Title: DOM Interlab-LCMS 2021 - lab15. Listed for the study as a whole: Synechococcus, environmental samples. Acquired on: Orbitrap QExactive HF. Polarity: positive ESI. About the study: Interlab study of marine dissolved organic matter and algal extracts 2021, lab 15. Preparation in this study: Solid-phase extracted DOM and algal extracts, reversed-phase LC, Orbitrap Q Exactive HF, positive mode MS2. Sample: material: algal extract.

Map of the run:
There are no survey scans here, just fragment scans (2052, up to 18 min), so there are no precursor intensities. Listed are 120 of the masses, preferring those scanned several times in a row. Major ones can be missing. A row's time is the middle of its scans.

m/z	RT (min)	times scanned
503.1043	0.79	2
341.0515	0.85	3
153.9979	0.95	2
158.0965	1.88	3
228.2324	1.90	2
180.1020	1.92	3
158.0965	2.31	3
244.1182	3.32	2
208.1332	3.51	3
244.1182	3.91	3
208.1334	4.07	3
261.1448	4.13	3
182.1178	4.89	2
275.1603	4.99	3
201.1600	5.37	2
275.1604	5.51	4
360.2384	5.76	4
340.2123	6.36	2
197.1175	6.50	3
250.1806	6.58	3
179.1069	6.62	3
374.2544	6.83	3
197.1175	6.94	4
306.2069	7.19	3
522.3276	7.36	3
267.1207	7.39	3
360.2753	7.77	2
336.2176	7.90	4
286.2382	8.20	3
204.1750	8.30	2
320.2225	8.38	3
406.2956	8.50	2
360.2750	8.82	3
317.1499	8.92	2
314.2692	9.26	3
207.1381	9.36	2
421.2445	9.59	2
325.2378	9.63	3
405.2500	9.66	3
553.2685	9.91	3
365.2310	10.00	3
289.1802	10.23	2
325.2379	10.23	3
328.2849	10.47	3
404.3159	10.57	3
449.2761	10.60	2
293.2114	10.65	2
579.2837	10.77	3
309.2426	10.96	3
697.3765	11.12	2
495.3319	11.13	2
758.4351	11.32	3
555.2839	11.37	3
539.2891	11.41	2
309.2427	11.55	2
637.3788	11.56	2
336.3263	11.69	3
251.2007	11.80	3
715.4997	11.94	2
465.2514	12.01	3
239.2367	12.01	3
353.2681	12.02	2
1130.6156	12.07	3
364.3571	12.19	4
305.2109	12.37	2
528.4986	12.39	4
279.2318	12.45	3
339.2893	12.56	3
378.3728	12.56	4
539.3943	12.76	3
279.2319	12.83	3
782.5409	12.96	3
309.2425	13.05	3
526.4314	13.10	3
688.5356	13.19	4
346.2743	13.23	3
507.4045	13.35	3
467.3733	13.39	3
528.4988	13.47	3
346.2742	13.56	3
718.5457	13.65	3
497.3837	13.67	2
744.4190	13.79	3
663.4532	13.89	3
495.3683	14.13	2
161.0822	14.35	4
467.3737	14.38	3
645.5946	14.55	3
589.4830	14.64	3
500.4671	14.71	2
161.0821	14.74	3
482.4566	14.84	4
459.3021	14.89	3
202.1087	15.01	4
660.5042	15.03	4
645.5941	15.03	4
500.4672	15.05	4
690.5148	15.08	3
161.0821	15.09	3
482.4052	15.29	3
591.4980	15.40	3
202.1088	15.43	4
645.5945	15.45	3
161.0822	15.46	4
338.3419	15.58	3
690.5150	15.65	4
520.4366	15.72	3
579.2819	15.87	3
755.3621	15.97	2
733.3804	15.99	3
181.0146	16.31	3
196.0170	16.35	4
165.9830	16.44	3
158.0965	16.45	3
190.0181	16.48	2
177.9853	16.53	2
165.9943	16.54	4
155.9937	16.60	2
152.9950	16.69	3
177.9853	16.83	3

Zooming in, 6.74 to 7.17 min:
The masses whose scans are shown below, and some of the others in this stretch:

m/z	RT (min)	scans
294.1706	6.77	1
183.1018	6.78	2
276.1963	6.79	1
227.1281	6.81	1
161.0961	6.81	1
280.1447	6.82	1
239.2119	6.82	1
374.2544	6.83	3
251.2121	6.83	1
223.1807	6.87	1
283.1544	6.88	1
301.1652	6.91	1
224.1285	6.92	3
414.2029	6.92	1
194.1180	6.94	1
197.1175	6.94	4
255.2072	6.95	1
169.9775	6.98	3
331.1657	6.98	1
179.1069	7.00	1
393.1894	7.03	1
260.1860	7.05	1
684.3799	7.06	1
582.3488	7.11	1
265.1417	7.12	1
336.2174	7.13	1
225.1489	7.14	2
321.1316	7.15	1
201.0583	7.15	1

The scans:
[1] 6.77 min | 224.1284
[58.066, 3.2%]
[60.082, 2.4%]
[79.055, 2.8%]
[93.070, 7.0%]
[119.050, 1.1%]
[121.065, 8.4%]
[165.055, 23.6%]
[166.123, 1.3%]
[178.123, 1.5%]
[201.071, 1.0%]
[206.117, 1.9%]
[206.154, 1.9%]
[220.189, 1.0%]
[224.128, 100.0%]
The ion is C12H18NO3+.
Assigned peaks: 224.128 = precursor; 206.117 = C12H16NO2+ (loss of H2O); 178.123 = C11H16NO+ (loss of CH2O2); 166.123 = C10H16NO+ (loss of C2H2O2); 165.055 = C9H9O3+ (loss of C3H9N); 121.065 = C8H9O+; 119.050 = C8H7O+; 93.070 = C7H9+; 79.055 = C6H7+; 60.082 = C3H10N+; 58.066 = C3H8N+

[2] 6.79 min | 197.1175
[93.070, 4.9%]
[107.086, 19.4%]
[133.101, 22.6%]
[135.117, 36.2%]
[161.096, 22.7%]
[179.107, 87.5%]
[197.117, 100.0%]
Loliolide, C11H16O3, [M+H]+, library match (level 2). SMILES O1C(=O)C=C2C(C)(C)CC(O)CC12C.
Assigned peaks: 197.117 = precursor; 179.107 = C11H15O2+ (loss of H2O); 161.096 = C11H13O+ (loss of 2 H2O); 135.117 = C10H15+ (loss of CH2O3); 133.101 = C10H13+ (loss of CH2O2 + H2O); 107.086 = C8H11+ (loss of C3H6O3); 93.070 = C7H9+

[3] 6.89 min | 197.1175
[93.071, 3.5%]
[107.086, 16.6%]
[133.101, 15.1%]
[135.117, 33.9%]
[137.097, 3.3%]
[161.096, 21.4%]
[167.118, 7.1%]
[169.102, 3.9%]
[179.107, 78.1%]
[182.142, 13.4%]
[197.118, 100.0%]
Loliolide, C11H16O3, [M+H]+, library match (level 2). SMILES CC1(C)CC(O)CC2(C)OC(=O)C=C12 Isomers are not excluded. (Benzofurans).
Assigned peaks: 197.118 = precursor; 179.107 = C11H15O2+ (loss of H2O); 161.096 = C11H13O+ (loss of 2 H2O); 137.097 = C9H13O+ (loss of C2H4O2); 135.117 = C10H15+ (loss of CH2O3); 133.101 = C10H13+ (loss of CH2O2 + H2O); 107.086 = C8H11+ (loss of C3H6O3); 93.071 = C7H9+

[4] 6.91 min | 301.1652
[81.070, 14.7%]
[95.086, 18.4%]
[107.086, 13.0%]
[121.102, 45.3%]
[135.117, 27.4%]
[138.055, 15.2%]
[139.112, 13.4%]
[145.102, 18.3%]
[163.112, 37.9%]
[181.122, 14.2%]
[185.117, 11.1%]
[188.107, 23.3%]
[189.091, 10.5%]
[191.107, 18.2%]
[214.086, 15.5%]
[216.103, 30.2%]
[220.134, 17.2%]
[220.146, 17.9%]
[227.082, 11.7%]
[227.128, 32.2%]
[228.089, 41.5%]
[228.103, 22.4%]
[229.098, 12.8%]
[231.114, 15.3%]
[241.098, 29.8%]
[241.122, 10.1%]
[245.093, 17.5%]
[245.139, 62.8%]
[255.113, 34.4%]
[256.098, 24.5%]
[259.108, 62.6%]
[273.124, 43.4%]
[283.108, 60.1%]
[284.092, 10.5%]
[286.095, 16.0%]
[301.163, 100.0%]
Ion formula probably C15H25O6+. This ion alone may not settle the call.

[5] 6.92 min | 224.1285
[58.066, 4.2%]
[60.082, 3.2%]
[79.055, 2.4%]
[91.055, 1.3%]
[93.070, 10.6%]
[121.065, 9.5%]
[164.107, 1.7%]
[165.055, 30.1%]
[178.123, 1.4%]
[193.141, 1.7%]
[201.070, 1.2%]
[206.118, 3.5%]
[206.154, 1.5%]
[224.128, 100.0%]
The ion is C12H18NO3+.
Assigned peaks: 224.128 = precursor; 206.118 = C12H16NO2+ (loss of H2O); 178.123 = C11H16NO+ (loss of CH2O2); 165.055 = C9H9O3+ (loss of C3H9N); 164.107 = C10H14NO+ (loss of C2H4O2); 121.065 = C8H9O+; 93.070 = C7H9+; 91.055 = C7H7+; 79.055 = C6H7+; 60.082 = C3H10N+; 58.066 = C3H8N+

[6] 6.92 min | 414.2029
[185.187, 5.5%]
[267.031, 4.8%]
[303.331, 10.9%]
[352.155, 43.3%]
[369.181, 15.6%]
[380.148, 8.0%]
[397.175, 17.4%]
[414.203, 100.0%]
Ion formula probably C22H28N3O5+.
Assigned peaks: 414.203 = precursor; 369.181 = C21H25N2O4+ (loss of CH3NO); 352.155 = C21H22NO4+ (loss of CH6N2O)

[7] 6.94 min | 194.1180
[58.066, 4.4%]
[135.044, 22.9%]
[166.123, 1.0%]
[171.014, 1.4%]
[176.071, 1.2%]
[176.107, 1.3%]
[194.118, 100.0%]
[M]+ of C11H16NO2; a weak lead is (4-carboxyphenyl)methyl-trimethylazanium, C[N+](C)(C)Cc1ccc(C(=O)O)cc1 or something close to it.
Ranked candidates for C11H16NO2 [M]+: (4-carboxyphenyl)methyl-trimethylazanium, C[N+](C)(C)Cc1ccc(C(=O)O)cc1 0.34; (3-carboxyphenyl)methyl-trimethylazanium, C[N+](C)(C)Cc1cccc(C(=O)O)c1 0.06; not listed 0.60
Assigned peaks: 194.118 = precursor; 176.107 = C11H14NO+ (loss of H2O); 166.123 = C10H16NO+ (loss of CO); 135.044 = C8H7O2+ (loss of C3H9N); 58.066 = C3H8N+

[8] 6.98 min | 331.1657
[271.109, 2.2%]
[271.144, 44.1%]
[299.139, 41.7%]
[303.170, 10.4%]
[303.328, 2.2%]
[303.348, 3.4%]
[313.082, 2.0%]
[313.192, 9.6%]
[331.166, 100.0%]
C18H23N2O4+; most likely C18H22N2O4 as [M+H]+. No structure assigned.
Ranked candidates for C18H22N2O4 [M+H]+: CCC1=C(C)C(=O)NC1=Cc1[nH]c(C=O)c(CCC(=O)OC)c1C 0.06; CCC1=C(C)C(=Cc2[nH]c(C=O)c(CCC(=O)OC)c2C)NC1=O 0.04; not listed 0.90
Assigned peaks: 331.166 = precursor; 299.139 = C17H19N2O3+ (loss of CH4O); 271.144 = C16H19N2O2+ (loss of C2H4O2); 271.109 = C15H15N2O3+ (loss of C3H8O)

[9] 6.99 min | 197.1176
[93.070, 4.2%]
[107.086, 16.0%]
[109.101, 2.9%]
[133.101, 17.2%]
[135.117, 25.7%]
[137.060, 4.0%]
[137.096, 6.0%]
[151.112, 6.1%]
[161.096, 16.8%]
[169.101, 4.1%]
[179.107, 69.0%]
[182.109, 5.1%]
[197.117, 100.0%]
Neutral formula C11H16O3 ([M+H]+); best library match Loliolide, SMILES CC1(C)CC(O)CC2(C)OC(=O)C=C12. A positional isomer or stereoisomer could give the same spectrum. Compound class: Benzofurans.
Assigned peaks: 197.117 = precursor; 179.107 = C11H15O2+ (loss of H2O); 161.096 = C11H13O+ (loss of 2 H2O); 151.112 = C10H15O+ (loss of CH2O2); 137.096 = C9H13O+ (loss of C2H4O2); 137.060 = C8H9O2+ (loss of C3H8O); 135.117 = C10H15+ (loss of CH2O3); 133.101 = C10H13+ (loss of CH2O2 + H2O); 109.101 = C8H13+ (loss of C3H4O3); 107.086 = C8H11+ (loss of C3H6O3); 93.070 = C7H9+

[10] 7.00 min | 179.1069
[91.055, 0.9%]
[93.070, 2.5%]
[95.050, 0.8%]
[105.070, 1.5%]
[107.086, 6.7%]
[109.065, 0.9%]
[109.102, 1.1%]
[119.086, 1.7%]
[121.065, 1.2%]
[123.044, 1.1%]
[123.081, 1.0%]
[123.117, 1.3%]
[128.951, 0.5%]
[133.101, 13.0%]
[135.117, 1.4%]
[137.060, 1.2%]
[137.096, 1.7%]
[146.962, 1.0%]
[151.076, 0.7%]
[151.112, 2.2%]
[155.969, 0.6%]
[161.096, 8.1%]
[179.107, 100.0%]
This mass peaks at the same time as that of scan 2, and together they fit one molecule, C11H16O3, as [M+H]+ there and [M+H-H2O]+ here. So this ion is probably C11H15O2+.
Assigned peaks: 179.107 = precursor; 161.096 = C11H13O+ (loss of H2O); 151.112 = C10H15O+ (loss of CO); 151.076 = C9H11O2+ (loss of C2H4); 137.096 = C9H13O+ (loss of C2H2O); 137.060 = C8H9O2+ (loss of C3H6); 135.117 = C10H15+ (loss of CO2); 133.101 = C10H13+ (loss of CH2O2); 123.117 = C9H15+ (loss of C2O2); 123.081 = C8H11O+ (loss of C3H4O); 123.044 = C7H7O2+ (loss of C4H8); 121.065 = C8H9O+ (loss of C3H6O); 119.086 = C9H11+ (loss of C2H4O2); 109.102 = C8H13+ (loss of C3H2O2); 109.065 = C7H9O+ (loss of C4H6O); 107.086 = C8H11+ (loss of C3H4O2); 105.070 = C8H9+ (loss of C3H6O2); 95.050 = C6H7O+ (loss of C5H8O); 93.070 = C7H9+ (loss of C4H6O2); 91.055 = C7H7+ (loss of C4H8O2)

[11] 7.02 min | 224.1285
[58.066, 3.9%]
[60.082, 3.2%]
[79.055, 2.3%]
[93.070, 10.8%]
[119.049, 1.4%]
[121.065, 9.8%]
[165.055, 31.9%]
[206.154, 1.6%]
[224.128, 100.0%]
The ion is C12H18NO3+.
Assigned peaks: 224.128 = precursor; 165.055 = C9H9O3+ (loss of C3H9N); 121.065 = C8H9O+; 119.049 = C8H7O+; 93.070 = C7H9+; 79.055 = C6H7+; 60.082 = C3H10N+; 58.066 = C3H8N+

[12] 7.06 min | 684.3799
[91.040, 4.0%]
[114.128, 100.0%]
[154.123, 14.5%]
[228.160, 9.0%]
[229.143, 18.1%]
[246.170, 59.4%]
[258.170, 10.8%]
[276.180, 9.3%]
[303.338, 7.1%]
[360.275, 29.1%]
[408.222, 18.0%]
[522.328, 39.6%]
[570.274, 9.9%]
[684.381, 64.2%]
Neutral losses: C6H10O5 to 522.328, C12H20O10 to 360.275. By mass alone: 114.128 C7H16N+.

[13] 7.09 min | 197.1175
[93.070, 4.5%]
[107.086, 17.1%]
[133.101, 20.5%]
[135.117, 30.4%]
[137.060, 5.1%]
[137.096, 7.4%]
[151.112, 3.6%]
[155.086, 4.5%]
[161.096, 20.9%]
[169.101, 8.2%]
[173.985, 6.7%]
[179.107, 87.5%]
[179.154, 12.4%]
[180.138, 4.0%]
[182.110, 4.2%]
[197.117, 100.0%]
C11H16O3, [M+H]+: Loliolide or an isomer (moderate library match). CC1(C)CC(O)CC2(C)OC(=O)C=C12.
Assigned peaks: 197.117 = precursor; 179.107 = C11H15O2+ (loss of H2O); 161.096 = C11H13O+ (loss of 2 H2O); 151.112 = C10H15O+ (loss of CH2O2); 137.096 = C9H13O+ (loss of C2H4O2); 137.060 = C8H9O2+ (loss of C3H8O); 135.117 = C10H15+ (loss of CH2O3); 133.101 = C10H13+ (loss of CH2O2 + H2O); 107.086 = C8H11+ (loss of C3H6O3); 93.070 = C7H9+

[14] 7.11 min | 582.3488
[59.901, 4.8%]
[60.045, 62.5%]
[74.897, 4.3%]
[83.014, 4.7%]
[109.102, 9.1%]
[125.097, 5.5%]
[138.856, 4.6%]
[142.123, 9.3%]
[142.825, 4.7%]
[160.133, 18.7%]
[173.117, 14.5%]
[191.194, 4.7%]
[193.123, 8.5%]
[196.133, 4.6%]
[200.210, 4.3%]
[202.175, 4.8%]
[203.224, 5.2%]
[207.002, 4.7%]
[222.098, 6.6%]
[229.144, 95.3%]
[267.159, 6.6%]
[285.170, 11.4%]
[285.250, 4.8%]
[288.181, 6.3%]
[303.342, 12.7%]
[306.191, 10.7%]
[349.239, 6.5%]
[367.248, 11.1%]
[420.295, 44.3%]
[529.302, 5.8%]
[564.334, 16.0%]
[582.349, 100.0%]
By mass alone: 142.123 C8H16NO+, 125.097 C8H13O+, 109.102 C8H13+, 60.045 C2H6NO+.

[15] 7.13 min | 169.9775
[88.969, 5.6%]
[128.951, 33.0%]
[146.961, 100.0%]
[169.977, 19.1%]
Reads as inorganic or metal-containing ion.

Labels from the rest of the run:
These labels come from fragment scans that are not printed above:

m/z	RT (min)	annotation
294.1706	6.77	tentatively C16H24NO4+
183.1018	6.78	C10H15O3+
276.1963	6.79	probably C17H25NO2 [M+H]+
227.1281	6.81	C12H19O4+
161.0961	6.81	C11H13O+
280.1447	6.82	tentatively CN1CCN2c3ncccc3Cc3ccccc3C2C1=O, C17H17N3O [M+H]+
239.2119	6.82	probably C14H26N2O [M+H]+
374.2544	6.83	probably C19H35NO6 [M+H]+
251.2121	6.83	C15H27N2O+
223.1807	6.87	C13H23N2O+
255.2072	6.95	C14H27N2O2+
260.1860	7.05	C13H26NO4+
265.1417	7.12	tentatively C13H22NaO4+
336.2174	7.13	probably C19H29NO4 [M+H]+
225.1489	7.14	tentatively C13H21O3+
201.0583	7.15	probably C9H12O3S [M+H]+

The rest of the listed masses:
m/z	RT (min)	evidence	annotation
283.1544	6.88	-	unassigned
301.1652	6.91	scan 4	tentatively C15H25O6+
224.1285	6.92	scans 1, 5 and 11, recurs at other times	C12H18NO3+ (perhaps background, or a peak's tail)
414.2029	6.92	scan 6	tentatively C22H28N3O5+
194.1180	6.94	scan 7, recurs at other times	tentatively (4-carboxyphenyl)methyl-trimethylazanium or an isomer, C11H16NO2 [M]+, usually a lab contaminant (perhaps background, or a peak's tail)
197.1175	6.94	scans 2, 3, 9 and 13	putatively Loliolide, C11H16O3 [M+H]+
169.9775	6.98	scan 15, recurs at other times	probably an inorganic or metal-containing ion (perhaps background, or a peak's tail)
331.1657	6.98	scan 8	probably C18H22N2O4 [M+H]+
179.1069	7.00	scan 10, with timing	probably [M+H-H2O]+ of the molecule that gives 197.1175 (putatively Loliolide)
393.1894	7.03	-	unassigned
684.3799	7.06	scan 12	unassigned
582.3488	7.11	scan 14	unassigned
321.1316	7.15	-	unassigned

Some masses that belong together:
- At 6.94 min, 2 masses probably come from one molecule, putatively Loliolide (C11H16O3): 197.1175 [M+H]+ and 179.1069 [M+H-H2O]+.